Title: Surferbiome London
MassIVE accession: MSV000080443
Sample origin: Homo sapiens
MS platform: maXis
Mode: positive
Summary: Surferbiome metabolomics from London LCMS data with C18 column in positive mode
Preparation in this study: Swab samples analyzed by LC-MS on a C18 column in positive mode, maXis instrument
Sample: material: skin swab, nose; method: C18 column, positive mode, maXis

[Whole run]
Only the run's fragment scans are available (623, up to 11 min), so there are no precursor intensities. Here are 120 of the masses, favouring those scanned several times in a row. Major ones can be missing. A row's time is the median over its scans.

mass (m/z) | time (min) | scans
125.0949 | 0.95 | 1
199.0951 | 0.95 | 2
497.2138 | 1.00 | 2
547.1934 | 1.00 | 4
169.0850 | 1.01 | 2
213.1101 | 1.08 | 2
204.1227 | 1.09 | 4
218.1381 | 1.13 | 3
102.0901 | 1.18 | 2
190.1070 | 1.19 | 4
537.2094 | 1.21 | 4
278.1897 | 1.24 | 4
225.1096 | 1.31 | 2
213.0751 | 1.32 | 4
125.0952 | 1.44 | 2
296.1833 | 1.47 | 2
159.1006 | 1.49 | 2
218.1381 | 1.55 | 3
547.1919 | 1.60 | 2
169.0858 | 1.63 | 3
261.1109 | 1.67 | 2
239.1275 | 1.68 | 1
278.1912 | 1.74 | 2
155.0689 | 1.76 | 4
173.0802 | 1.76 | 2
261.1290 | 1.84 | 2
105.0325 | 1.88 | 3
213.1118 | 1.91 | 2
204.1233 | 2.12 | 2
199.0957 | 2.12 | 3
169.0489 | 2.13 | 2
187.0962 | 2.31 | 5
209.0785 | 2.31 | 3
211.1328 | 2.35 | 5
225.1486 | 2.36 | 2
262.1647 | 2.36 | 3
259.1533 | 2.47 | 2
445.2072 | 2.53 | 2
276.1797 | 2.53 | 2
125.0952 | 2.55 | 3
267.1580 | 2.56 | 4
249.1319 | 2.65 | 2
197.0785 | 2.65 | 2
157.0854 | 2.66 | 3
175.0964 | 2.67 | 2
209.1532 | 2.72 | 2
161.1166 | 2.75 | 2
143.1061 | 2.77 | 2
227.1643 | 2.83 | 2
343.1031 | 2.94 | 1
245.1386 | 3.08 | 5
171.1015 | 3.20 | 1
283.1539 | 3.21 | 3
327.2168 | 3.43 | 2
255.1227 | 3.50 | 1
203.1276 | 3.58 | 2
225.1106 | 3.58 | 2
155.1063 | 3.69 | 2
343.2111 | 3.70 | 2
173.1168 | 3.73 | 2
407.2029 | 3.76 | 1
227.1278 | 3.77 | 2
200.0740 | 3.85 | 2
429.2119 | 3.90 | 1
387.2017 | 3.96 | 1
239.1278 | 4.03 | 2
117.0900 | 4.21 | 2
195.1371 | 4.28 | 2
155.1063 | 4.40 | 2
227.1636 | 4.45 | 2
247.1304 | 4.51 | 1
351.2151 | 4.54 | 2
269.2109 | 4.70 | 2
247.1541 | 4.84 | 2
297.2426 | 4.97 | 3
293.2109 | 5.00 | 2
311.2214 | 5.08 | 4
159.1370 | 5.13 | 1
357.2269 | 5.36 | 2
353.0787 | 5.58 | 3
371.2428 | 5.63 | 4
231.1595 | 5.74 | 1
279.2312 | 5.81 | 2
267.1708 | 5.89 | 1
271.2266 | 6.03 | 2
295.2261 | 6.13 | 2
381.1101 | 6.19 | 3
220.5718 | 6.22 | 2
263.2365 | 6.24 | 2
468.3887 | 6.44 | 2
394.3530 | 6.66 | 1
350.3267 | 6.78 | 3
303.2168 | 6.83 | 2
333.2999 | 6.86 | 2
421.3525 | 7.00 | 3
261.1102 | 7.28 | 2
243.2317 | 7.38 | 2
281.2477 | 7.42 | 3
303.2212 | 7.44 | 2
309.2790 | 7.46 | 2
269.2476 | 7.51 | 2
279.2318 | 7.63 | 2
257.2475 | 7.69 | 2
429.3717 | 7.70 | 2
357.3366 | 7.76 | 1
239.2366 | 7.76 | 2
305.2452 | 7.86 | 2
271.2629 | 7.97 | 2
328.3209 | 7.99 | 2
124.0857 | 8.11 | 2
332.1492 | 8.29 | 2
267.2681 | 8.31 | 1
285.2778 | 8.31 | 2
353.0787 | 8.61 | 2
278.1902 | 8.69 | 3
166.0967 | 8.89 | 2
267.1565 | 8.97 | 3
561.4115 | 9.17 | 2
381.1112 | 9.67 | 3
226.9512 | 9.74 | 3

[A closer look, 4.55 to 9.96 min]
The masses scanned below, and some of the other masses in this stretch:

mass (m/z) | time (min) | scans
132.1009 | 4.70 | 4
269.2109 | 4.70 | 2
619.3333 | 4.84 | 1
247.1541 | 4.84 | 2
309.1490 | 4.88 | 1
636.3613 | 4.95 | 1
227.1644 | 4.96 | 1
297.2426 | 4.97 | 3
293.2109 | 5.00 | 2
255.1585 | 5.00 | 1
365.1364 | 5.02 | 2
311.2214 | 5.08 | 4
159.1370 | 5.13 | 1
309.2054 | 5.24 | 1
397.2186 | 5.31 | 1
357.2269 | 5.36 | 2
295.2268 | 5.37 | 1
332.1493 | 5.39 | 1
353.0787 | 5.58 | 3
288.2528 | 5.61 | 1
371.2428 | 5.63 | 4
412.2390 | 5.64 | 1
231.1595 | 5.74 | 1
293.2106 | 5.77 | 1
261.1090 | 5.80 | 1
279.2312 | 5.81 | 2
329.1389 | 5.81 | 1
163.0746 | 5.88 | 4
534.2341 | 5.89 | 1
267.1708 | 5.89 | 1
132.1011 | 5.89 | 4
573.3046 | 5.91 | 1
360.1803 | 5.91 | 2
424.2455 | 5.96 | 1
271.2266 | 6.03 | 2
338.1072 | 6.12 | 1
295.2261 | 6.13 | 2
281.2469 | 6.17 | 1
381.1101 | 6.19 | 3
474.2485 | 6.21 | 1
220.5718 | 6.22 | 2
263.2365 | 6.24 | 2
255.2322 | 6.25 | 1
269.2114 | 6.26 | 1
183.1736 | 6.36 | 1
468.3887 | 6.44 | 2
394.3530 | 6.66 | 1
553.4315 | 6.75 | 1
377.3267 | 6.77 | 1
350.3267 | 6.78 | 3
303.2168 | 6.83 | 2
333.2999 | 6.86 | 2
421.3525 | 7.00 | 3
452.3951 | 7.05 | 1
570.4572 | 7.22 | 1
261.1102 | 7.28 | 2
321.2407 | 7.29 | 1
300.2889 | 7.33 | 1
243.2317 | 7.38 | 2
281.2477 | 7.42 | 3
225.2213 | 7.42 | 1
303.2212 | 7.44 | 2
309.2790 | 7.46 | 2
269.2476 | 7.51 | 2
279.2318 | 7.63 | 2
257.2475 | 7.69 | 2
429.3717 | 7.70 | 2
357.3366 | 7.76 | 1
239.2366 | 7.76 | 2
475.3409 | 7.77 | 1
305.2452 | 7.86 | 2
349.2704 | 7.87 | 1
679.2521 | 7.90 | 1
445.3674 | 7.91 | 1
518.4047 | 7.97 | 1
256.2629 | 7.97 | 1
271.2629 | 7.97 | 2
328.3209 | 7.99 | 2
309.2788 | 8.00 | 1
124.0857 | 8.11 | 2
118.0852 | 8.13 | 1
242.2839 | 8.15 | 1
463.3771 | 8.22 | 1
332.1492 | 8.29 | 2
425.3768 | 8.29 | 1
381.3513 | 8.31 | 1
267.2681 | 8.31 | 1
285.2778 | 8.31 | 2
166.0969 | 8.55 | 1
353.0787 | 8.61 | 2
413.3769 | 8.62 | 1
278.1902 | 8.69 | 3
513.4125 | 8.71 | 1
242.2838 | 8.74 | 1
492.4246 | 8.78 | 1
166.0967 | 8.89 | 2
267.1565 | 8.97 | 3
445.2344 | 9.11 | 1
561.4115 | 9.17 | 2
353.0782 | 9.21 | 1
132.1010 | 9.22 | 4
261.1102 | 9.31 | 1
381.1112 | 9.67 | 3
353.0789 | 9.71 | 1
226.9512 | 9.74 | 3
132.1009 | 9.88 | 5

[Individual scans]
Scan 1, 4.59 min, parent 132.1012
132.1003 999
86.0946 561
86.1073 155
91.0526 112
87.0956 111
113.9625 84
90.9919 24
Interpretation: Best ion formula, uncertain: C6H14NO2+. This scan alone may not settle the call.

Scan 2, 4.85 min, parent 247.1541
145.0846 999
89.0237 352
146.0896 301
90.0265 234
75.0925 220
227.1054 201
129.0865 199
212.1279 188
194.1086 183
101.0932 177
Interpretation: Best ion formula, uncertain: C12H23O5+. Much of the strong signal is not assigned to this ion.

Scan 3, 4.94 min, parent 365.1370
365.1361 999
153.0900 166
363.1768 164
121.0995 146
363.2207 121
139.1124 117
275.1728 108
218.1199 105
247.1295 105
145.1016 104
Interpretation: Ion formula C20H22NaO5+; adduct and structure open. This ion alone may not settle the call.

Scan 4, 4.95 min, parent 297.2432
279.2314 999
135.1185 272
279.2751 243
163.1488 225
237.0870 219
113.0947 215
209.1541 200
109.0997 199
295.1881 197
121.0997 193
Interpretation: Ion formula C18H33O3+; adduct and structure open. Much of the strong signal is not assigned to this ion.

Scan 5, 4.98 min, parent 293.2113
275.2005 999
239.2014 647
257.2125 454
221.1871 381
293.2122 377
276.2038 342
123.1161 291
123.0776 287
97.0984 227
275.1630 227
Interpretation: Ion formula C18H29O3+; adduct and structure open. Much of the strong signal is not assigned to this ion.

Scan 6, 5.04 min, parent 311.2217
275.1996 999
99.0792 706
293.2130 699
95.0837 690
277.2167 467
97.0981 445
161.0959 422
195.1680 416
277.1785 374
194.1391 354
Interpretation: Losses from the precursor: 2 H2O to 275.1996.

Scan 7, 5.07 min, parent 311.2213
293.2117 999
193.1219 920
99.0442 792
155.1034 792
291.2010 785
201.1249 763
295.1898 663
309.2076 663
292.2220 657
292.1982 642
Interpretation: Best ion formula, uncertain: C18H31O4+. Much of the strong signal is not assigned to this ion.

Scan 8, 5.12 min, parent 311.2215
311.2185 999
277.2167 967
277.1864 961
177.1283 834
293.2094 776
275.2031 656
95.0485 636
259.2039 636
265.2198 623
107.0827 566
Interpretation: Best ion formula, uncertain: C18H31O4+. Much of the strong signal is not assigned to this ion.

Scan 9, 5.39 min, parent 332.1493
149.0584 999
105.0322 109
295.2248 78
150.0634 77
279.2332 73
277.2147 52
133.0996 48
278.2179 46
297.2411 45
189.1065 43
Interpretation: Ion formula C18H22NO5+; adduct and structure open. Estimated probability 0.90.
Peaks:
149.0584 = C9H9O2+
105.0322 = C7H5O+

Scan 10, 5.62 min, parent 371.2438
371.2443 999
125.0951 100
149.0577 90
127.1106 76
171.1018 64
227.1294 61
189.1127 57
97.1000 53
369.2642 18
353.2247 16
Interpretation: By mass alone: 171.1018 C9H15O3+, 97.1000 C7H13+.

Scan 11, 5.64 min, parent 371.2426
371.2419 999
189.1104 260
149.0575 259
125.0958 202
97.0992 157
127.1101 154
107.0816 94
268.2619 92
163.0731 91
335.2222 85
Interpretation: Best ion formula, uncertain: C20H35O6+. This scan alone may not settle the call.

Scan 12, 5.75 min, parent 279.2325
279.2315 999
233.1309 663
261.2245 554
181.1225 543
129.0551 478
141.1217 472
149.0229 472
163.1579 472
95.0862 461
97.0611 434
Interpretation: Best ion formula, uncertain: C18H31O2+. Much of the strong signal is not assigned to this ion.

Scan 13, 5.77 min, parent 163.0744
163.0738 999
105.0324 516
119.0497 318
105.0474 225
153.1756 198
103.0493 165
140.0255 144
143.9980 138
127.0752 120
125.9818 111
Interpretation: Ion formula C10H11O2+; adduct and structure open. This scan alone may not settle the call.

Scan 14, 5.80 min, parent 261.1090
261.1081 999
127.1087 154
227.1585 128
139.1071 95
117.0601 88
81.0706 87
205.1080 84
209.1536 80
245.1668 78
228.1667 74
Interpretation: Best ion formula, uncertain: C13H18NaO4+. This ion alone may not settle the call.

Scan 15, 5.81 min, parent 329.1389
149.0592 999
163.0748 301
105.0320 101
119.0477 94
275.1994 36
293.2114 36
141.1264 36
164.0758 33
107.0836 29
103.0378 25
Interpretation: Ion C19H21O5+, likely [M+H]+ of C19H20O5; structure open. This scan alone may not settle the call. Estimated probability 0.82.
Peaks:
163.0748 = C10H11O2+
149.0592 = C9H9O2+
119.0477 = C8H7O+

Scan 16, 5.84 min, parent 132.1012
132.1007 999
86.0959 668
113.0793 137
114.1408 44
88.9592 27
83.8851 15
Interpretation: Tentatively Leucine, CC(C)CC(N)C(=O)O or a related isomer (C6H13NO2, [M+H]+). Estimated probability 0.51. Likely class: Carboxylic acids and derivatives. This scan alone may not settle the call.
Peaks:
132.1007 = C6H14NO2+ (precursor)
86.0959 = C5H12N+ (CH2O2 lost)

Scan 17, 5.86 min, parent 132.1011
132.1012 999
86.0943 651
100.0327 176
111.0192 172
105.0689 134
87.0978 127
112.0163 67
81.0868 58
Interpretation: Losses from the precursor: CH2O2 to 86.0943.

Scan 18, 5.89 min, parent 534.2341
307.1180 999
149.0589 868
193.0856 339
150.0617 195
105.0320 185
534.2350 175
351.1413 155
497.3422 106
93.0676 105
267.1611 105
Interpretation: Ion C27H36NO10+, likely [M+NH4]+ of C27H32O10; structure open. Estimated probability 0.91. Likely class: Benzene and substituted derivatives. This scan alone may not settle the call.
Ranked candidates for C27H32O10 [M+NH4]+:
O=C(CCCC(=O)OCCOCCOC(=O)c1ccccc1)OCCOCCOC(=O)c1ccccc1 (in silico), p=0.18
something else, p=0.82
Peaks:
534.2350 = C27H36NO10+ (precursor)
351.1413 = C18H23O7+
307.1180 = C16H19O6+
267.1611 = C18H21NO+•
193.0856 = C11H13O3+
149.0589 = C9H9O2+

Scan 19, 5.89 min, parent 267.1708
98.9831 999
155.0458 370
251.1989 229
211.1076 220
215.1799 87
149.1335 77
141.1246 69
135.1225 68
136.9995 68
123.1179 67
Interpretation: Tentatively Tributyl phosphate, CCCCOP(=O)(OCCCC)OCCCC or a related isomer (C12H27O4P, [M+H]+). Estimated probability 0.52. Likely class: Organic phosphoric acids and derivatives.
Ranked candidates for C12H27O4P [M+H]+:
Tributyl phosphate, CCCCOP(=O)(OCCCC)OCCCC, p=0.24
something else, p=0.76
Peaks:
211.1076 = C8H20O4P+ (C4H8 lost)
155.0458 = C4H12O4P+
98.9831 = H4O4P+

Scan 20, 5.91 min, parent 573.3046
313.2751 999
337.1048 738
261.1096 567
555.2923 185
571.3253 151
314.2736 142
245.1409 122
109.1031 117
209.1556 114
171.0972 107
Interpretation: Ion formula C25H50O12P+; adduct and structure open. This scan alone may not settle the call.

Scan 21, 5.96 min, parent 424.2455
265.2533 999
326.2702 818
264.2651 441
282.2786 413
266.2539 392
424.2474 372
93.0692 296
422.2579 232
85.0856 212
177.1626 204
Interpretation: Best ion formula, uncertain: C19H39NO7P+. This scan alone may not settle the call.

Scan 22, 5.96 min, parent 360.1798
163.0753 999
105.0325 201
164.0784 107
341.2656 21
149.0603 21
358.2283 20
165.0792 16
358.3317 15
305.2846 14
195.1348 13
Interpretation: Ion formula C20H26NO5+; adduct and structure open. This scan alone may not settle the call. Estimated probability 0.95.
Peaks:
163.0753 = C10H11O2+
105.0325 = C7H5O+

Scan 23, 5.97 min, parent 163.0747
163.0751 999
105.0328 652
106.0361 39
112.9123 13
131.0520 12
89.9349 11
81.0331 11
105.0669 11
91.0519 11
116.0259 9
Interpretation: Ion formula C10H11O2+; adduct and structure open. This scan alone may not settle the call. Estimated probability 0.98.
Ranked candidates for C10H10O2 [M+H]+:
Benzoylacetone, CC(=O)CC(=O)c1ccccc1, p=0.26
Allyl benzoate, C=CCOC(=O)c1ccccc1, p=0.19
something else, p=0.55
Peaks:
163.0751 = C10H11O2+ (precursor)
105.0328 = C7H5O+ (C3H6O lost)

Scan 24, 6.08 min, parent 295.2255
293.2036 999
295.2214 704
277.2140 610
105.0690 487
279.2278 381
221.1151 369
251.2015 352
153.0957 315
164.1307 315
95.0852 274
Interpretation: Losses from the precursor: H2O to 277.2140. By mass alone: 105.0690 C8H9+, 95.0852 C7H11+.

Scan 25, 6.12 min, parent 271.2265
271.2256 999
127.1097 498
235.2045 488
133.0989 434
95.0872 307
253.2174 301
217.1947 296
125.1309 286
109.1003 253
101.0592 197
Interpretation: Best ion formula, uncertain: C16H31O3+.

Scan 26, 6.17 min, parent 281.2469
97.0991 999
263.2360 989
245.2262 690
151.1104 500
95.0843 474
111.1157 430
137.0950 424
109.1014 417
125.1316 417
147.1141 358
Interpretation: Ion C18H33O2+, likely [M+H]+ of C18H32O2; structure open. Estimated probability 0.81. Likely class: Fatty Acyls.
Peaks:
263.2360 = C18H31O+ (H2O lost)
245.2262 = C18H29+ (2 H2O lost)
151.1104 = C10H15O+
137.0950 = C9H13O+
125.1316 = C9H17+
111.1157 = C8H15+
109.1014 = C8H13+
95.0843 = C7H11+

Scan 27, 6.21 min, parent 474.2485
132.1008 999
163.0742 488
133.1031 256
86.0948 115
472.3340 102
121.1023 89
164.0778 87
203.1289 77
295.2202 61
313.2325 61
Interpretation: Best ion formula, uncertain: C26H36NO7+. Estimated probability 0.68.
Peaks:
163.0742 = C10H11O2+
132.1008 = C6H14NO2+

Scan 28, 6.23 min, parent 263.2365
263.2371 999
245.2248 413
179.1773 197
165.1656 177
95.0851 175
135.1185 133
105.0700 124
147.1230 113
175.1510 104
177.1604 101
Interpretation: Ion formula C18H31O+; adduct and structure open.

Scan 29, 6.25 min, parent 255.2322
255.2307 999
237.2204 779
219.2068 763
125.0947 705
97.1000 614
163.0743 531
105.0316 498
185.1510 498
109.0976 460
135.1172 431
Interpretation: Ion formula C16H31O2+; adduct and structure open. Much of the strong signal is not assigned to this ion.

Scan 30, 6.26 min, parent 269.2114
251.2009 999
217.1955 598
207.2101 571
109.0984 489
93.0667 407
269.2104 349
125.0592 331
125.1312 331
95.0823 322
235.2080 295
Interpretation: Ion formula C16H29O3+; adduct and structure open.

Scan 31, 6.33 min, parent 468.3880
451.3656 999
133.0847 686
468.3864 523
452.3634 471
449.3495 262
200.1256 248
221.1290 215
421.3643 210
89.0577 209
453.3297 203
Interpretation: Best ion formula, uncertain: C24H54NO7+. This scan alone may not settle the call. Much of the strong signal is not assigned to this ion.

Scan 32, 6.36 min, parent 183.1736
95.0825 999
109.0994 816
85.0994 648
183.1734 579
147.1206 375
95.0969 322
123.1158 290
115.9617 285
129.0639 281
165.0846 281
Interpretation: Best ion formula, uncertain: C12H23O+. The call may need more than this one scan. Much of the strong signal is not assigned to this ion.

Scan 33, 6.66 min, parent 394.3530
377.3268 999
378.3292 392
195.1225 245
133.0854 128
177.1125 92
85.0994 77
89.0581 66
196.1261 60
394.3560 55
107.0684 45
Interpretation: Ion C21H48NO5+, likely [M+NH4]+ of C21H44O5; structure open. Estimated probability 0.91. Likely class: Organooxygen compounds. This scan alone may not settle the call.
Ranked candidates for C21H44O5 [M+NH4]+:
2-[2-[2-(2-tridecoxyethoxy)ethoxy]ethoxy]ethanol, CCCCCCCCCCCCCOCCOCCOCCOCCO, p=0.21
2-[2-[2-[2-(11-methyldodecoxy)ethoxy]ethoxy]ethoxy]ethanol, CC(C)CCCCCCCCCCOCCOCCOCCOCCO, p=0.09
CCCCCCCCCC(C)CCOCCOCCOCCOCCO (in silico), p=0.03
something else, p=0.67
Peaks:
377.3268 = C21H45O5+ (NH3 lost)
195.1225 = C8H19O5+

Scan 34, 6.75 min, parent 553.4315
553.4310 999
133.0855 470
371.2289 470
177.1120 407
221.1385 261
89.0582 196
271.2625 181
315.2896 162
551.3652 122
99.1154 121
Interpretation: Ion C29H61O9+, likely [M+H]+ of C29H60O9; structure open. Estimated probability 0.94. Likely class: Organooxygen compounds.
Ranked candidates for C29H60O9 [M+H]+:
CCCCCCCCCCCCCOCCOCCOCCOCCOCCOCCOCCOCCO, p=0.36
CC(C)CCCCCCCCCCOCCOCCOCCOCCOCCOCCOCCOCCO, p=0.05
something else, p=0.59
Peaks:
553.4310 = C29H61O9+ (precursor)
315.2896 = C19H39O3+
271.2625 = C17H35O2+
221.1385 = C10H21O5+
177.1120 = C8H17O4+
133.0855 = C6H13O3+

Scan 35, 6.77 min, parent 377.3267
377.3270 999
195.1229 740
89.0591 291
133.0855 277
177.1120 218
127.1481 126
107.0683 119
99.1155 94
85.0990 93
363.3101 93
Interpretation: Ion C21H45O5+, likely [M+H]+ of C21H44O5; structure open. Estimated probability 0.94. Likely class: Organooxygen compounds.
Ranked candidates for C21H44O5 [M+H]+:
2-[2-[2-(2-tridecoxyethoxy)ethoxy]ethoxy]ethanol, CCCCCCCCCCCCCOCCOCCOCCOCCO, p=0.43
2-[2-[2-[2-(11-methyldodecoxy)ethoxy]ethoxy]ethoxy]ethanol, CC(C)CCCCCCCCCCOCCOCCOCCOCCO, p=0.05
something else, p=0.52
Peaks:
377.3270 = C21H45O5+ (precursor)
363.3101 = C20H43O5+ (CH2 lost)
195.1229 = C8H19O5+
127.1481 = C9H19+
99.1155 = C7H15+

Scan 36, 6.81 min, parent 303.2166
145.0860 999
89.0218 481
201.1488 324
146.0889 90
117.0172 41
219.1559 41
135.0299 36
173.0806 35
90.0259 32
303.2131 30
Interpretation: Best ion formula, uncertain: C16H31O5+. This scan alone may not settle the call. Estimated probability 0.80.
Peaks:
303.2131 = C16H31O5+ (precursor)
201.1488 = C11H21O3+
145.0860 = C7H13O3+
117.0172 = C4H5O4+

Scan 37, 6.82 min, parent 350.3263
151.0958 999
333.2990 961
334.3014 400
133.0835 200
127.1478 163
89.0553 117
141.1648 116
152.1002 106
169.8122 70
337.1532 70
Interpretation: Best ion formula, uncertain: C19H44NO4+. This ion alone may not settle the call. Estimated probability 0.72.
Peaks:
333.2990 = C19H41O4+ (NH3 lost)
151.0958 = C6H15O4+
127.1478 = C9H19+

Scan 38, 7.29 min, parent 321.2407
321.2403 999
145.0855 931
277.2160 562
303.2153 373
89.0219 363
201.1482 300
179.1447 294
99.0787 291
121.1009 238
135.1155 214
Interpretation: By mass alone: 145.0855 C7H13O3+, 135.1155 C10H15+, 121.1009 C9H13+.

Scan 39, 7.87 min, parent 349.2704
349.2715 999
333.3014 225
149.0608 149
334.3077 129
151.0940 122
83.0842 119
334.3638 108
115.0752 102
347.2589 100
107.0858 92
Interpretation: By mass alone: 115.0752 C6H11O2+, 107.0858 C8H11+, 83.0842 C6H11+.

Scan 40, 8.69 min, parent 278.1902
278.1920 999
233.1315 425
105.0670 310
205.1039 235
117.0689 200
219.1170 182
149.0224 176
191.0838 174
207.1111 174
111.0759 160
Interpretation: Losses from the precursor: C2H7N to 233.1315. By mass alone: 117.0689 C9H9+.

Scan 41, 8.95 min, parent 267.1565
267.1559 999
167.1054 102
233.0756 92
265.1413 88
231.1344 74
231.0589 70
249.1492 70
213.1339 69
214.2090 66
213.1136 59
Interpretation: Best ion formula, uncertain: C13H24NaO4+. The call may need more than this one scan.

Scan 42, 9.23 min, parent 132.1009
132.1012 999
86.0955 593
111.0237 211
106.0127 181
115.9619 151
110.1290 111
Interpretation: Losses from the precursor: CH2O2 to 86.0955. By mass alone: 86.0955 C5H12N+. Often a marker: 86.0955 (leucine or isoleucine immonium); isomers are possible.

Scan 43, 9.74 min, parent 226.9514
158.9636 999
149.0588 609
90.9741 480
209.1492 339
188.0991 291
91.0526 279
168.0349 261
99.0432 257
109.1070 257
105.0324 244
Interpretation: Likely salt cluster ion. This scan alone may not settle the call. Estimated probability 0.94.

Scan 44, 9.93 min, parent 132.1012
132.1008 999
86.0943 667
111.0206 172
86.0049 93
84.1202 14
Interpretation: Best ion formula, uncertain: C6H14NO2+. This scan alone may not settle the call.

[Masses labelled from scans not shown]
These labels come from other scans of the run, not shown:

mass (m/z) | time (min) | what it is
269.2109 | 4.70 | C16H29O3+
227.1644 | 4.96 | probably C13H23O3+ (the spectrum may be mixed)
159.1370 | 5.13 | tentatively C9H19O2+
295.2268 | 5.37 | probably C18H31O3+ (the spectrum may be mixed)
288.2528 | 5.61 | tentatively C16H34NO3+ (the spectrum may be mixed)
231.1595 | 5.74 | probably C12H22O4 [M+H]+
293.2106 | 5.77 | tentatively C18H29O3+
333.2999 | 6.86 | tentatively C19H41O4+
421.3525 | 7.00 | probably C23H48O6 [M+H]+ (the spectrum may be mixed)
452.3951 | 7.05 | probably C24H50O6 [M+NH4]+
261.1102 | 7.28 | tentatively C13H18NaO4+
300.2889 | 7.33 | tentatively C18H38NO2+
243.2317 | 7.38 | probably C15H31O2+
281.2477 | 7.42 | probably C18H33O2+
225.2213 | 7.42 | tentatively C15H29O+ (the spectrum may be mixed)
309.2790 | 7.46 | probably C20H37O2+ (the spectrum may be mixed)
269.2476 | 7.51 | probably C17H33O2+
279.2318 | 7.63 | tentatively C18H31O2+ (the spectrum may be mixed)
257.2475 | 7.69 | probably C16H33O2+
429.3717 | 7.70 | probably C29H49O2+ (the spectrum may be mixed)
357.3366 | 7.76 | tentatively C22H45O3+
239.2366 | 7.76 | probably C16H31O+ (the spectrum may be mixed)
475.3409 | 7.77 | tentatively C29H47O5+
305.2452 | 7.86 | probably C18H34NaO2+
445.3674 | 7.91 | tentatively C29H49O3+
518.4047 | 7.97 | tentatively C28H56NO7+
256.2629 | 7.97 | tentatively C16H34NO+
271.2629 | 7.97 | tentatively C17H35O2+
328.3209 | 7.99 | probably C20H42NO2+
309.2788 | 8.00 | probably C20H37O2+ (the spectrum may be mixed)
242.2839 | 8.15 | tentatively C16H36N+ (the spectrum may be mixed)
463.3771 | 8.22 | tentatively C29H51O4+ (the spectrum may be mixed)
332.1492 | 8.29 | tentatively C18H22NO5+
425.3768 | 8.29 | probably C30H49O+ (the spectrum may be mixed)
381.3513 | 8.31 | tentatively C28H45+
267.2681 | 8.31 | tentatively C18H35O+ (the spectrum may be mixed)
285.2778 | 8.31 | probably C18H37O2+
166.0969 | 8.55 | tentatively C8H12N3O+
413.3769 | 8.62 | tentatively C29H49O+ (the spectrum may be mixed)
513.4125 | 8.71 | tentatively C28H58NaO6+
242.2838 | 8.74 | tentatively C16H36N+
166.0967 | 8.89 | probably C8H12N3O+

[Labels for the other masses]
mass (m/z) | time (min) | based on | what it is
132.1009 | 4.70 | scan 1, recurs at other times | tentatively C6H14NO2+ (perhaps background, or a peak's tail)
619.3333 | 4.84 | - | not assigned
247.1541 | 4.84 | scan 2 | tentatively C12H23O5+ (the spectrum may be mixed)
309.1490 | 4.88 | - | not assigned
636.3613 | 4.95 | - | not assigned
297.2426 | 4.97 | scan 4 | probably C18H33O3+ (the spectrum may be mixed)
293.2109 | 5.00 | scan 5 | probably C18H29O3+ (the spectrum may be mixed)
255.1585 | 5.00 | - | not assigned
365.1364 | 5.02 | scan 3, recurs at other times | probably C20H22NaO5+ (perhaps background, or a peak's tail)
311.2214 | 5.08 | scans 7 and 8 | tentatively C18H31O4+ (the spectrum may be mixed)
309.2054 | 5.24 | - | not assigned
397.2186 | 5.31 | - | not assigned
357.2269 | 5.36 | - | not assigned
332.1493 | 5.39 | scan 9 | C18H22NO5+
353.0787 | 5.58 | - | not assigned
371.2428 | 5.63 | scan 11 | tentatively C20H35O6+
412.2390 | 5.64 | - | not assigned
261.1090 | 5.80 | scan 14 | tentatively C13H18NaO4+
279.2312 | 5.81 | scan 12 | tentatively C18H31O2+ (the spectrum may be mixed)
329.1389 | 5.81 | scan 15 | probably C19H20O5 [M+H]+
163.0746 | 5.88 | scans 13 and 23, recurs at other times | probably C10H11O2+ (perhaps background, or a peak's tail)
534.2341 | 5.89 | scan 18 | probably C27H32O10 [M+NH4]+
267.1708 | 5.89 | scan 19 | tentatively Tributyl phosphate or an isomer, C12H27O4P [M+H]+, usually a lab contaminant
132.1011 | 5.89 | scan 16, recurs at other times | tentatively Leucine or an isomer, C6H13NO2 [M+H]+ (perhaps background, or a peak's tail)
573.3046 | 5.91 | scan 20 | probably C25H50O12P+
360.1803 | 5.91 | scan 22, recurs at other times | probably C20H26NO5+ (perhaps background, or a peak's tail)
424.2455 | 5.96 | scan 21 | tentatively C19H39NO7P+
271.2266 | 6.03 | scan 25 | tentatively C16H31O3+
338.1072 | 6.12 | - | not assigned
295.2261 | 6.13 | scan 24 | not assigned
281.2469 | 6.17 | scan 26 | probably C18H32O2 [M+H]+
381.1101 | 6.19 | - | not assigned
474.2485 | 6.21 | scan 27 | tentatively C26H36NO7+
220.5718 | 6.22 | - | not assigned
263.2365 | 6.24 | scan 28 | probably C18H31O+
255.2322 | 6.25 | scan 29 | probably C16H31O2+ (the spectrum may be mixed)
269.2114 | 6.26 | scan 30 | probably C16H29O3+
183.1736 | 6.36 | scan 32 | tentatively C12H23O+ (the spectrum may be mixed)
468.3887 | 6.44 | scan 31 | tentatively C24H54NO7+ (the spectrum may be mixed)
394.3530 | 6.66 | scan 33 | probably C21H44O5 [M+NH4]+
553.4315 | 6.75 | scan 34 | probably C29H60O9 [M+H]+
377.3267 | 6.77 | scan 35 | probably C21H44O5 [M+H]+
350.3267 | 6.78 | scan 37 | tentatively C19H44NO4+
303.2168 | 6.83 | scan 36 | tentatively C16H31O5+
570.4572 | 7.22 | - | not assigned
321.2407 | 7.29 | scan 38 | not assigned
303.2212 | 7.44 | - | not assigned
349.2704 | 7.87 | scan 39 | not assigned
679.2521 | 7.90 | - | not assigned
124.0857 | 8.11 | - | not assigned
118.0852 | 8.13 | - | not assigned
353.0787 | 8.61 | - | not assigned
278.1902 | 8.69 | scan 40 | not assigned
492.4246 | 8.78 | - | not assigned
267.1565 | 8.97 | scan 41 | tentatively C13H24NaO4+
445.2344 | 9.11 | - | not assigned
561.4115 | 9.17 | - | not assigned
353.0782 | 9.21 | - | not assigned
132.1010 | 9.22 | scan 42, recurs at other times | not assigned (perhaps background, or a peak's tail)
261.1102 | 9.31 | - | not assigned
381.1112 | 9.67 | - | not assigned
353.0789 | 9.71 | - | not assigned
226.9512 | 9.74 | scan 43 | probably a salt cluster ion
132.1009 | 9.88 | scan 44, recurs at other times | tentatively C6H14NO2+ (perhaps background, or a peak's tail)